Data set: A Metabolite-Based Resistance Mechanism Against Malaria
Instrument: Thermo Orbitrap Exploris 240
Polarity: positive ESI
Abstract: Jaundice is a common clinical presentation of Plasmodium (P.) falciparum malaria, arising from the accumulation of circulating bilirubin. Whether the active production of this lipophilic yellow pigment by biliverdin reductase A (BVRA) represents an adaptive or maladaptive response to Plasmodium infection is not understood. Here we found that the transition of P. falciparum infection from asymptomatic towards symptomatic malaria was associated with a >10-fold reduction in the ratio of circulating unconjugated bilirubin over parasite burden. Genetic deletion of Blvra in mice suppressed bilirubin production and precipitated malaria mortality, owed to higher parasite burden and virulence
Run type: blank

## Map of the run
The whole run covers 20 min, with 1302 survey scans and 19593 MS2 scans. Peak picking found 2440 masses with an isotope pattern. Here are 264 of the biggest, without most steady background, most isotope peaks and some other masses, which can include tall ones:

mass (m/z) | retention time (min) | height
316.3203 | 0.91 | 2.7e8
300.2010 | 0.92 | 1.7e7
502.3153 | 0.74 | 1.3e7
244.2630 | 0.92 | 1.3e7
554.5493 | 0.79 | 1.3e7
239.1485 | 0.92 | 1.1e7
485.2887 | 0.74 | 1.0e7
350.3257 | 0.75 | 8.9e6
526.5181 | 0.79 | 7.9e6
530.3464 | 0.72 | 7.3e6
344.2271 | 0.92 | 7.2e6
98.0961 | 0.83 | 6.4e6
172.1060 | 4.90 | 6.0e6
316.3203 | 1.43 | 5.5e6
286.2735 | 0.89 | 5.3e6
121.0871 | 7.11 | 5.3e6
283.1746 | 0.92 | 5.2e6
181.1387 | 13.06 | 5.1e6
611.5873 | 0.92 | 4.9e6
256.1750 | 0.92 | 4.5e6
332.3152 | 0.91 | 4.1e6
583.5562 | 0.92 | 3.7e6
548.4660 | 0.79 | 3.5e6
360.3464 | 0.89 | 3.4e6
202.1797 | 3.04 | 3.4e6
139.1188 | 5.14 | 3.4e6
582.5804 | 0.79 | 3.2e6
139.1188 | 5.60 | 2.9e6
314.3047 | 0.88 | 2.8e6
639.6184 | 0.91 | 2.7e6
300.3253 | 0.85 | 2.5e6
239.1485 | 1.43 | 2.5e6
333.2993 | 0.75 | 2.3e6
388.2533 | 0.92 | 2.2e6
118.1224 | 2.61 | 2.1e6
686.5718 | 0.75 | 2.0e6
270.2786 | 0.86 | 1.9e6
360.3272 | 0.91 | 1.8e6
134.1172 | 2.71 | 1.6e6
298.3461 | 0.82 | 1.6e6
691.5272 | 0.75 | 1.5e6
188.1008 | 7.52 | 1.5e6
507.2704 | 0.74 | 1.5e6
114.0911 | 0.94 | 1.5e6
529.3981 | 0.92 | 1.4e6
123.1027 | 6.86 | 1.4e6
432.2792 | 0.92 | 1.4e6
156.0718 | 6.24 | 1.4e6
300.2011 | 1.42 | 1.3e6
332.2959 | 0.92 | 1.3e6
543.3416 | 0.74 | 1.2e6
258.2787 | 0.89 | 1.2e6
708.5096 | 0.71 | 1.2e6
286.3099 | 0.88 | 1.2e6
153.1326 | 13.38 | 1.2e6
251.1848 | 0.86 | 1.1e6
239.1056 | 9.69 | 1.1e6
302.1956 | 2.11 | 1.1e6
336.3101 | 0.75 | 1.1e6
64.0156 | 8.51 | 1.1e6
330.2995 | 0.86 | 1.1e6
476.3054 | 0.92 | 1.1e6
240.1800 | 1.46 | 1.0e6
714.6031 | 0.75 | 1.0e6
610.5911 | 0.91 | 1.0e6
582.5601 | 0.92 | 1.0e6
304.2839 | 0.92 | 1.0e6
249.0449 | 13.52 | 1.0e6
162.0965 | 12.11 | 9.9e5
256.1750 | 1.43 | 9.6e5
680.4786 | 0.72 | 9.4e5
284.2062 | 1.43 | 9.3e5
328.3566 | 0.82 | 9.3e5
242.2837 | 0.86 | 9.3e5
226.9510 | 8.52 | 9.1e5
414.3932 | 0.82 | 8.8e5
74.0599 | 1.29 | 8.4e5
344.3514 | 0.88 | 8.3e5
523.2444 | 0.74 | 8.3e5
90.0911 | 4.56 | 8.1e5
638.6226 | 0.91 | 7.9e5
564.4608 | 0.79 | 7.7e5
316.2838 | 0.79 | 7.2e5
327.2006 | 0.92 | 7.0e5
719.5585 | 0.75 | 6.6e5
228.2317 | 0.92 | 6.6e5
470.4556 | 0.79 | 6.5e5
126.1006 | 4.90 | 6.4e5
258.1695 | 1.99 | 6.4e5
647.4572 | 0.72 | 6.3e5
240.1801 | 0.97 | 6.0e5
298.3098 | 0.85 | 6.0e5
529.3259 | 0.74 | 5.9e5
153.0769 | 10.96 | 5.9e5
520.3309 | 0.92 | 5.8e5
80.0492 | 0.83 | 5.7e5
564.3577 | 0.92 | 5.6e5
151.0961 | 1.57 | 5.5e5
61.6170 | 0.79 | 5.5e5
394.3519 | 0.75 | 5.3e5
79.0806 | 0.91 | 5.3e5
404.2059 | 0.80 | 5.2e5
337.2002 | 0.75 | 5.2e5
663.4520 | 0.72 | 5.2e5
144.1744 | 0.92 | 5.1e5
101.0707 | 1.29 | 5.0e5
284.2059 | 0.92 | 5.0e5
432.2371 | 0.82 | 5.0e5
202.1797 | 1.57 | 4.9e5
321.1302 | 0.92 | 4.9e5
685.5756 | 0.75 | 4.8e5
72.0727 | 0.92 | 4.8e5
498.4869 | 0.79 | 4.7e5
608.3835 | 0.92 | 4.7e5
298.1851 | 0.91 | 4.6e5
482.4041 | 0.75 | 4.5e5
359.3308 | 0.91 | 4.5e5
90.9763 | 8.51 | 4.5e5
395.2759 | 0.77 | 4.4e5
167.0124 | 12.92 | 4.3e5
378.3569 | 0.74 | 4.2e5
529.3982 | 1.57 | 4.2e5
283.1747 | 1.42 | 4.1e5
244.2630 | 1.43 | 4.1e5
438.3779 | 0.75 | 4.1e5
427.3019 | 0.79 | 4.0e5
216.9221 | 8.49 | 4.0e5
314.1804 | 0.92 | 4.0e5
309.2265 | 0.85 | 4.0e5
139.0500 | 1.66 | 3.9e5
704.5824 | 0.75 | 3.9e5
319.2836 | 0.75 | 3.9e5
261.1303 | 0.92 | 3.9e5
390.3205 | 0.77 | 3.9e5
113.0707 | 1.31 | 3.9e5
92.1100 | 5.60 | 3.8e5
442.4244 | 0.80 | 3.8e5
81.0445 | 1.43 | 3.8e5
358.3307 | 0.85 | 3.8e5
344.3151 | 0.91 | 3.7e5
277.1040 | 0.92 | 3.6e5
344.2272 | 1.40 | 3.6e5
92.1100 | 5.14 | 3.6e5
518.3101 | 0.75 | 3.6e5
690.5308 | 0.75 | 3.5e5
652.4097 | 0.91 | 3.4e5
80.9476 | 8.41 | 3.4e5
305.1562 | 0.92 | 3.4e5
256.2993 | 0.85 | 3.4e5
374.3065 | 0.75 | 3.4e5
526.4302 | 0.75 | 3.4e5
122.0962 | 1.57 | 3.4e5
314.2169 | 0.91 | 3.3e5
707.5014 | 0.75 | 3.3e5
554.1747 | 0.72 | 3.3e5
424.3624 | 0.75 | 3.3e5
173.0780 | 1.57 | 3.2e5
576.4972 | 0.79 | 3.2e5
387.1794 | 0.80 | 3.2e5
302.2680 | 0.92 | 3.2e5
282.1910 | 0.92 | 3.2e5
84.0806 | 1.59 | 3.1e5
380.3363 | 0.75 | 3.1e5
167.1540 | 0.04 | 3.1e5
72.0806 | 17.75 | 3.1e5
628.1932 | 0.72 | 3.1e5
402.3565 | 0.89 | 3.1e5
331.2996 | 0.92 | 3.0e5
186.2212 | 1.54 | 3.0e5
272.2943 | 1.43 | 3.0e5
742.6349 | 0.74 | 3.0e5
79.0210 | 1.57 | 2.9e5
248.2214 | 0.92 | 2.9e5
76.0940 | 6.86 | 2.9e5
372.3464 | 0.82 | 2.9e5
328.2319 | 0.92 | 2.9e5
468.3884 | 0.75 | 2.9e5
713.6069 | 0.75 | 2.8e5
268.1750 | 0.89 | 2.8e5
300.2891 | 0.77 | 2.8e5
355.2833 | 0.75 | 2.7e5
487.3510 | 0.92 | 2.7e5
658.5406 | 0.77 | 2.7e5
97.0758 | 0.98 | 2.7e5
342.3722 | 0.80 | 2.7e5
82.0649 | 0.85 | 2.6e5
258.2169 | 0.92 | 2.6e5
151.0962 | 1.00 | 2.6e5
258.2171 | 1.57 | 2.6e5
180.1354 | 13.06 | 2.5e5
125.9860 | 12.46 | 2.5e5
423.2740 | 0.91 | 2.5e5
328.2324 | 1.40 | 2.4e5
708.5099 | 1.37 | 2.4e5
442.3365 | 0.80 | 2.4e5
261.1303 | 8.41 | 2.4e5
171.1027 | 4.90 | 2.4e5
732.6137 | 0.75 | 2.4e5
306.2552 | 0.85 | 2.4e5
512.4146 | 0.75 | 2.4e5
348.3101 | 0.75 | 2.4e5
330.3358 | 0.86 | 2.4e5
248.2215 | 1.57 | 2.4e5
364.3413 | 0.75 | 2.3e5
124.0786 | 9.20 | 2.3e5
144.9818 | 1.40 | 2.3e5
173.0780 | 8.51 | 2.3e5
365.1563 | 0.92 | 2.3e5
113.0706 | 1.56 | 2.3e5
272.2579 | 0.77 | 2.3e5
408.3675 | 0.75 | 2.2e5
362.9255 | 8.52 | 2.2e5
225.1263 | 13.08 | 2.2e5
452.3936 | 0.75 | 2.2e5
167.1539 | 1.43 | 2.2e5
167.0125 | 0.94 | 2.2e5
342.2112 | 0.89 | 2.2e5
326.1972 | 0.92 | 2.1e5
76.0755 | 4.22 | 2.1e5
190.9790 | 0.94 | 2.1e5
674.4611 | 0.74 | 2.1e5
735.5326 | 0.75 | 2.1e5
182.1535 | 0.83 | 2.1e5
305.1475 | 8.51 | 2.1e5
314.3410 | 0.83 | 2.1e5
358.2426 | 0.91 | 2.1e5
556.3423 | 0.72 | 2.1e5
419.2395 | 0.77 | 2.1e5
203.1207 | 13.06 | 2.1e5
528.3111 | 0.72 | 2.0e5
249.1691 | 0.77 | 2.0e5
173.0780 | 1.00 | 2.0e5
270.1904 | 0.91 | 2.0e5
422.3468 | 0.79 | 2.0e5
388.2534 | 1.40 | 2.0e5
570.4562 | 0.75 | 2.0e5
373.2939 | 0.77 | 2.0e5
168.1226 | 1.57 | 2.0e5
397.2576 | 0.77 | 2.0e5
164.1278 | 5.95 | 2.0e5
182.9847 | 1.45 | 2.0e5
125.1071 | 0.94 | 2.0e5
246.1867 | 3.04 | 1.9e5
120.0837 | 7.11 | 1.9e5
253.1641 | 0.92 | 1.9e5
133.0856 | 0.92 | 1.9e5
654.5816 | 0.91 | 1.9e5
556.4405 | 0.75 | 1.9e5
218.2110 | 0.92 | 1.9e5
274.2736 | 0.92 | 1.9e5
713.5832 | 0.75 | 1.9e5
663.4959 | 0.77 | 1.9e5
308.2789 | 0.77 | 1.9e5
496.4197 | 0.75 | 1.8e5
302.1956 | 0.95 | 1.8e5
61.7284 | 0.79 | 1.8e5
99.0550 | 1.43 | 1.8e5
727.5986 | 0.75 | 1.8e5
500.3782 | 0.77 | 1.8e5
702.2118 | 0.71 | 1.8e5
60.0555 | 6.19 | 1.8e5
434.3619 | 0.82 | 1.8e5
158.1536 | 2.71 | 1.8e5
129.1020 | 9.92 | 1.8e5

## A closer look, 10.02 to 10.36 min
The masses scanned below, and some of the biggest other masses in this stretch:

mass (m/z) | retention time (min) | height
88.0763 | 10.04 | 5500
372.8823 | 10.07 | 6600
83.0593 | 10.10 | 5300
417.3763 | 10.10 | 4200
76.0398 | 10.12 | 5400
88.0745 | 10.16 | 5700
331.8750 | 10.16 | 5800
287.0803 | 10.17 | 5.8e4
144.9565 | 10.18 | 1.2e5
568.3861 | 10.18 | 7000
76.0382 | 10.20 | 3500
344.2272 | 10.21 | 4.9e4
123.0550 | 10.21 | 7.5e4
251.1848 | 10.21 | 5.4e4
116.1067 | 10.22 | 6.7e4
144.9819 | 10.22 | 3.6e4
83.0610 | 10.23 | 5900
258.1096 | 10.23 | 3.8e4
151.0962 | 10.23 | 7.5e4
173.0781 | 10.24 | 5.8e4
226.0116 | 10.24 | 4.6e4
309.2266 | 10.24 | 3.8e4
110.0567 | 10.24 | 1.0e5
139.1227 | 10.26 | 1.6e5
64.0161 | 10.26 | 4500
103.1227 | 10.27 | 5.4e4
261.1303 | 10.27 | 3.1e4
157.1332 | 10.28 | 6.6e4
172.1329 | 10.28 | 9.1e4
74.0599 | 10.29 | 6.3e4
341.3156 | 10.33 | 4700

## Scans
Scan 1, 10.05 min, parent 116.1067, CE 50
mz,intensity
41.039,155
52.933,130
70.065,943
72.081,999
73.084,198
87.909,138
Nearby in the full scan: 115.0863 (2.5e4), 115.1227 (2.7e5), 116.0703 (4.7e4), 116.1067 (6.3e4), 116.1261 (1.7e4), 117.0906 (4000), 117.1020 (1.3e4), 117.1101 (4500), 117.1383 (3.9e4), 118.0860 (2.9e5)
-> The ion is C6H14NO+.
Fragment ions: m/z 41.039 C3H5+; m/z 70.065 C4H8N+; m/z 72.081 C4H10N+

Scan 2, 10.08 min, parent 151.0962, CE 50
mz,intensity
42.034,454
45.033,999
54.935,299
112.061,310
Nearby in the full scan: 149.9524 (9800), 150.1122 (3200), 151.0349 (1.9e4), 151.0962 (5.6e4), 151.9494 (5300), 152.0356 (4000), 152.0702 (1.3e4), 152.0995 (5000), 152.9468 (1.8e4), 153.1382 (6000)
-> The ion is C6H15O4+. Some main peaks are unassigned, so the spectrum may be mixed.

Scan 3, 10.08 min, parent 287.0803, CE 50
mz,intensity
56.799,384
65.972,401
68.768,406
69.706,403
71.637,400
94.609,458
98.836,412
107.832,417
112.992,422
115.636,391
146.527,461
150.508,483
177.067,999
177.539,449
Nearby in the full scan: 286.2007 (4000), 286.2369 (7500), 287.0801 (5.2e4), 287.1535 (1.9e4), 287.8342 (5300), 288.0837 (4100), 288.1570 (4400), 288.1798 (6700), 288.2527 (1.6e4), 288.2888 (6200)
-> Tentative composition C9H21O6P2+. A better scan would help confirm this. Some main peaks are unassigned, so the spectrum may be mixed.

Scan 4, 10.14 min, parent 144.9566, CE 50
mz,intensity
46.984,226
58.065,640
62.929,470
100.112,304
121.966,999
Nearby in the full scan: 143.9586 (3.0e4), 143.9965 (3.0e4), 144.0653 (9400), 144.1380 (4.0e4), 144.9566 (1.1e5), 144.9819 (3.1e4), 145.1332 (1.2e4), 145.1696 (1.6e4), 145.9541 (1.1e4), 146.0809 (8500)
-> Reads as inorganic or metal-containing ion.

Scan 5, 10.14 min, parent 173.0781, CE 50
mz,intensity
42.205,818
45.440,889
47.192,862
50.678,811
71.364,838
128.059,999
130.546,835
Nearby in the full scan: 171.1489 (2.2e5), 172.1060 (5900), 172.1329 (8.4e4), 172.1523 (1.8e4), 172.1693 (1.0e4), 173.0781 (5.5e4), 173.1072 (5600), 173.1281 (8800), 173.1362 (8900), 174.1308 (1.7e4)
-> The ion is C6H14NaO4+. Another ion of the same compound would help confirm this. Some main peaks are unassigned, so the spectrum may be mixed.

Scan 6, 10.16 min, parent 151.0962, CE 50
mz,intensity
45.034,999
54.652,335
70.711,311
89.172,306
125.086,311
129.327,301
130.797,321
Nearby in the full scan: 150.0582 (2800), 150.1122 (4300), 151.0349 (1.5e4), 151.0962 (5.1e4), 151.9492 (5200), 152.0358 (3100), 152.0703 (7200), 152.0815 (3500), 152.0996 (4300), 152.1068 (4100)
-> The ion is C6H15O4+. Some main peaks are unassigned, so the spectrum may be mixed.

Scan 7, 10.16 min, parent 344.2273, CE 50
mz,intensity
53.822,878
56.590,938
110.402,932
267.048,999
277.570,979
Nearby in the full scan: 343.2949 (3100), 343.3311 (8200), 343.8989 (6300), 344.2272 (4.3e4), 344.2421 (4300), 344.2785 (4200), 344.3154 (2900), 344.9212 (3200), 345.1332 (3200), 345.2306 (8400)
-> Tentative composition C14H34NO8+. A better scan would help confirm this. Some main peaks are unassigned, so the spectrum may be mixed.

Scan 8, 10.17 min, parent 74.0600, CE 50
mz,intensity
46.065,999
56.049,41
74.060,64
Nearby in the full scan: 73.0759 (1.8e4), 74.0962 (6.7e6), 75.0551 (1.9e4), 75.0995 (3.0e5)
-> [M+H]+ of C3H7NO; best candidate, uncertain: Dimethylformamide, CN(C)C=O. The spectrum may be mixed.
Fragment ions: m/z 46.065 C2H8N+; m/z 56.049 C3H6N+; m/z 74.060 precursor
Structure candidates for C3H7NO [M+H]+, most likely first: Dimethylformamide, CN(C)C=O: 53%; N-Methylacetamide, CNC(C)=O: 13%; Aminoacetone, CC(=O)CN: 4%; Propanamide, CCC(N)=O: 3%; none of these: 27%

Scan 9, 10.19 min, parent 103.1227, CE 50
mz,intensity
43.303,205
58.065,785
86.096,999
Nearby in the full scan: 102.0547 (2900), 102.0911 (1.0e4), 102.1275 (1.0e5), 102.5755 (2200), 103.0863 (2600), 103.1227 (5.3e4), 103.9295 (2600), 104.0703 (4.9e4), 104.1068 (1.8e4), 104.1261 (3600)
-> Likely formula C5H14N2 ([M+H]+, ion C5H15N2+). Likely class: Organonitrogen compounds.
Fragment ions: m/z 58.065 C3H8N+; m/z 86.096 C5H12N+
Structure candidates for C5H14N2 [M+H]+, most likely first: Dimethylaminopropylamine, CN(C)CCCN: 33%; N'-ethylpropane-1,3-diamine, CCNCCCN: 4%; none of these: 63%

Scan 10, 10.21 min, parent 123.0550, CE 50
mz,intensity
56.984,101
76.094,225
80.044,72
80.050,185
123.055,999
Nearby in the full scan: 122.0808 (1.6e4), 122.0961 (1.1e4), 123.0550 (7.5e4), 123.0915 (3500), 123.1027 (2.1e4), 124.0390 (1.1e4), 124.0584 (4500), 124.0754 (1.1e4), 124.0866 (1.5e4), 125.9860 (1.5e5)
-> The ion is C6H7N2O+. A better scan would help confirm this.

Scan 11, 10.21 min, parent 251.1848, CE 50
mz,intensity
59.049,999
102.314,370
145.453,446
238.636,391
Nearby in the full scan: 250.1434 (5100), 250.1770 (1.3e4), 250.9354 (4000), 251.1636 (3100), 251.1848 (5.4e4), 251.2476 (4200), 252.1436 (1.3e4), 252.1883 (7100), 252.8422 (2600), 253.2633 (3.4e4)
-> Tentative composition C12H27O5+. A better scan would help confirm this.

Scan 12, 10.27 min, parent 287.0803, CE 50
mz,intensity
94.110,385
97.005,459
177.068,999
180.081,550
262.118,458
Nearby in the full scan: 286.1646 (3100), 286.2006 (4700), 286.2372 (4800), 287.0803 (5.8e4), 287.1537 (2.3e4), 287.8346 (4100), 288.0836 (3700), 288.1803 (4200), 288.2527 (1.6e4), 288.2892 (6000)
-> [M+H]+ of C9H20O6P2; best candidate, uncertain: CCC1(COP(C)(=O)OC)COP(C)(=O)OC1. A better scan would help confirm this.
Fragment ions: m/z 97.005 CH6O3P+; m/z 177.068 C7H14O3P+
Structure candidates for C9H20O6P2 [M+H]+, most likely first: CCC1(COP(C)(=O)OC)COP(C)(=O)OC1: 66%; none of these: 34%

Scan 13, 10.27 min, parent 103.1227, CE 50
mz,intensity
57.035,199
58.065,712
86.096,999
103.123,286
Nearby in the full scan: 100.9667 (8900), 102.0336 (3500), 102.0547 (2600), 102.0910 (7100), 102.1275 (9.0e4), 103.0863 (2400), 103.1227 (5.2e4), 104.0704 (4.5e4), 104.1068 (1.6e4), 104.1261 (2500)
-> Likely formula C5H14N2 ([M+H]+, ion C5H15N2+). Likely class: Organonitrogen compounds.
Fragment ions: m/z 58.065 C3H8N+; m/z 86.096 C5H12N+; m/z 103.123 precursor
Structure candidates for C5H14N2 [M+H]+, most likely first: Dimethylaminopropylamine, CN(C)CCCN: 25%; 2-methylbutane-1,1-diamine, CCC(C)C(N)N: 11%; N-Isopropylethylenediamine, CC(C)NCCN: 8%; none of these: 56%

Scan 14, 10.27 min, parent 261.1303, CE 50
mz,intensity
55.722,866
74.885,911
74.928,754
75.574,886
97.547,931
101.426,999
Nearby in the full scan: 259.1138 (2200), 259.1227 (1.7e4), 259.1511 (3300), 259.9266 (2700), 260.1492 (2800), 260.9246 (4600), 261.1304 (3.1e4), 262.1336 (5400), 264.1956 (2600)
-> Tentative composition C10H22NaO6+. Another ion of the same compound would help confirm this. Some main peaks are unassigned, so the spectrum may be mixed.

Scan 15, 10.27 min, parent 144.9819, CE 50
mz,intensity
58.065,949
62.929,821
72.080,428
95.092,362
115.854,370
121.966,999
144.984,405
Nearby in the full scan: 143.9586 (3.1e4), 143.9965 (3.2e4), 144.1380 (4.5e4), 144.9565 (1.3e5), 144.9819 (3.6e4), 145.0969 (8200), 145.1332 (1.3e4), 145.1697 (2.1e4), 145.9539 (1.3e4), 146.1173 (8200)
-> Reads as inorganic or metal-containing ion. A better scan would help confirm this. The spectrum may be mixed.

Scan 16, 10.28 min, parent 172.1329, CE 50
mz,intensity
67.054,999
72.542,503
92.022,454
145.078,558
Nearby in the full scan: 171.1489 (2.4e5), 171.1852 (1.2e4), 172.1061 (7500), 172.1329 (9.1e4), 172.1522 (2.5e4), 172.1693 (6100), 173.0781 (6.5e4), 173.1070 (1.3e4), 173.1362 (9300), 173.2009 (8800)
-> The ion is C9H18NO2+. Some main peaks are unassigned, so the spectrum may be mixed.

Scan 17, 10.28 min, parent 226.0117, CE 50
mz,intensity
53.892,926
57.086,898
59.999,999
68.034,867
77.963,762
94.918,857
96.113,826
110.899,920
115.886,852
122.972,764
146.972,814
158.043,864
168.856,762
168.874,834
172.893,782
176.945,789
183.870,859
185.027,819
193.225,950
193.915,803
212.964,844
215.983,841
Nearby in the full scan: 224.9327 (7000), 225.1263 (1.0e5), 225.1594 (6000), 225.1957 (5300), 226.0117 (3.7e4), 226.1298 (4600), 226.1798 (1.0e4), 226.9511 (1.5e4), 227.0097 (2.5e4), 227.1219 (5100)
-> Reads as inorganic or metal-containing ion.

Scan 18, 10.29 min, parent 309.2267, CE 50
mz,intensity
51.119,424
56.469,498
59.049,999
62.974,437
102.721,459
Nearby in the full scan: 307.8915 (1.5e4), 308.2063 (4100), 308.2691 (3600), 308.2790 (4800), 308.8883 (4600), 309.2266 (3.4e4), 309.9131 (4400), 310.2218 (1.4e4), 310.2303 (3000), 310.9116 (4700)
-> Tentative composition C15H33O6+. A better scan would help confirm this. Some main peaks are unassigned, so the spectrum may be mixed.

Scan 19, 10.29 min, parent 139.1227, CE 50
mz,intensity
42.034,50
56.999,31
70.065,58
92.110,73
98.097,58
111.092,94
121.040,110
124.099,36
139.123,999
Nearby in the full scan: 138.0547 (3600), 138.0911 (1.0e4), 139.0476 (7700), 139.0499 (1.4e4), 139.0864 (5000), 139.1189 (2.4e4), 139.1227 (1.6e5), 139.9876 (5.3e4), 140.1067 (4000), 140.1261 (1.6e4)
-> The ion is C8H15N2+.
Fragment ions: m/z 42.034 C2H4N+; m/z 70.065 C4H8N+; m/z 98.097 C6H12N+; m/z 111.092 C6H11N2+; m/z 139.123 precursor

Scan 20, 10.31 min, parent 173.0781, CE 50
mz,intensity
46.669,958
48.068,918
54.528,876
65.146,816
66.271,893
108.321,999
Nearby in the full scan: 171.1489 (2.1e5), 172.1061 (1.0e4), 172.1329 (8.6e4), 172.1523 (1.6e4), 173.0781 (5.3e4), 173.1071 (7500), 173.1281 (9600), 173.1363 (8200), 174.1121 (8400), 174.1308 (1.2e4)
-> The ion is C6H14NaO4+. Another ion of the same compound would help confirm this. Some main peaks are unassigned, so the spectrum may be mixed.

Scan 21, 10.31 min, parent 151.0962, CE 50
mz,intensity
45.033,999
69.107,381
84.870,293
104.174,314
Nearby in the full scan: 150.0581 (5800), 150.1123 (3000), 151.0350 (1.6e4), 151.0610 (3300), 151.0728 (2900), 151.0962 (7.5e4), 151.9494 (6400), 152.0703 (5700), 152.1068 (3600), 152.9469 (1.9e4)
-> [M+H]+ of C6H14O4, probably Triethylene glycol, OCCOCCOCCO. Likely class: Organooxygen compounds. A better scan would help confirm this.
Fragment ions: m/z 45.033 C2H5O+
Structure candidates for C6H14O4 [M+H]+, most likely first: Triethylene glycol, OCCOCCOCCO: 72%; none of these: 28%

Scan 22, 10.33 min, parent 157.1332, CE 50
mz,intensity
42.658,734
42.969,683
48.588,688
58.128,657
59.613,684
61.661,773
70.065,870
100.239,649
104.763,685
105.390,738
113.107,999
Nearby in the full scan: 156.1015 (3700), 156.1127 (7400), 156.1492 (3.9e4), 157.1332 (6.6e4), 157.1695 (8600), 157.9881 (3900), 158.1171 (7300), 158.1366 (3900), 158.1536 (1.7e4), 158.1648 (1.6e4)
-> Likely formula C8H16N2O ([M+H]+, ion C8H17N2O+). Some main peaks are unassigned, so the spectrum may be mixed.

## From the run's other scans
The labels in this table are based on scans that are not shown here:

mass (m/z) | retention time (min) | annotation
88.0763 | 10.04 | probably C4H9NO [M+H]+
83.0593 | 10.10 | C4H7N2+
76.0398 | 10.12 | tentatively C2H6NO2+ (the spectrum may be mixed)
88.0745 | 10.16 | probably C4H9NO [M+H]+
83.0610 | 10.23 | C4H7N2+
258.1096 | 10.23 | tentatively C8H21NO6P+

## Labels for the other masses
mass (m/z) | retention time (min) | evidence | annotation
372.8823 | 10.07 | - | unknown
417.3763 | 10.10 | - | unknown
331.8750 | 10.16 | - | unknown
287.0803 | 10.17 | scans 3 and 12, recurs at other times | tentatively CCC1(COP(C)(=O)OC)COP(C)(=O)OC1, C9H20O6P2 [M+H]+, usually a lab contaminant (perhaps background, or a peak's tail)
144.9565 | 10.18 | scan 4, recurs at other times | probably an inorganic or metal-containing ion (perhaps background, or a peak's tail)
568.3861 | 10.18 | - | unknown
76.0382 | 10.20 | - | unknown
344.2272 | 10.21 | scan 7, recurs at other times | tentatively C14H34NO8+ (the spectrum may be mixed) (perhaps background, or a peak's tail)
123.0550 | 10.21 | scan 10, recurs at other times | probably C6H7N2O+ (perhaps background, or a peak's tail)
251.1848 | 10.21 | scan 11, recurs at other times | tentatively C12H27O5+ (perhaps background, or a peak's tail)
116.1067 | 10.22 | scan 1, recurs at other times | C6H14NO+ (perhaps background, or a peak's tail)
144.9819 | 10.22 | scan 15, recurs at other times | probably an inorganic or metal-containing ion (perhaps background, or a peak's tail)
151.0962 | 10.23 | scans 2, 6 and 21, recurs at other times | likely Triethylene glycol, C6H14O4 [M+H]+, usually a lab contaminant (perhaps background, or a peak's tail)
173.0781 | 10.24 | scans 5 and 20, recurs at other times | probably C6H14NaO4+ (the spectrum may be mixed) (perhaps background, or a peak's tail)
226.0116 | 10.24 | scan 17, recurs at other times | probably an inorganic or metal-containing ion (perhaps background, or a peak's tail)
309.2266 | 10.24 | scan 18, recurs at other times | tentatively C15H33O6+ (the spectrum may be mixed) (perhaps background, or a peak's tail)
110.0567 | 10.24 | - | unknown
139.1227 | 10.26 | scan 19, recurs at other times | C8H15N2+ (perhaps background, or a peak's tail)
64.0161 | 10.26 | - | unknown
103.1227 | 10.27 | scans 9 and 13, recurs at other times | probably C5H14N2 [M+H]+ (perhaps background, or a peak's tail)
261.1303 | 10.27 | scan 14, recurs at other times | tentatively C10H22NaO6+ (the spectrum may be mixed) (perhaps background, or a peak's tail)
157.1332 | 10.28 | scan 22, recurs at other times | probably C8H16N2O [M+H]+ (the spectrum may be mixed) (perhaps background, or a peak's tail)
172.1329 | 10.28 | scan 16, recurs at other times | probably C9H18NO2+ (the spectrum may be mixed) (perhaps background, or a peak's tail)
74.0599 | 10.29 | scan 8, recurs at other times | tentatively Dimethylformamide, C3H7NO [M+H]+ (the spectrum may be mixed), usually a lab contaminant (perhaps background, or a peak's tail)
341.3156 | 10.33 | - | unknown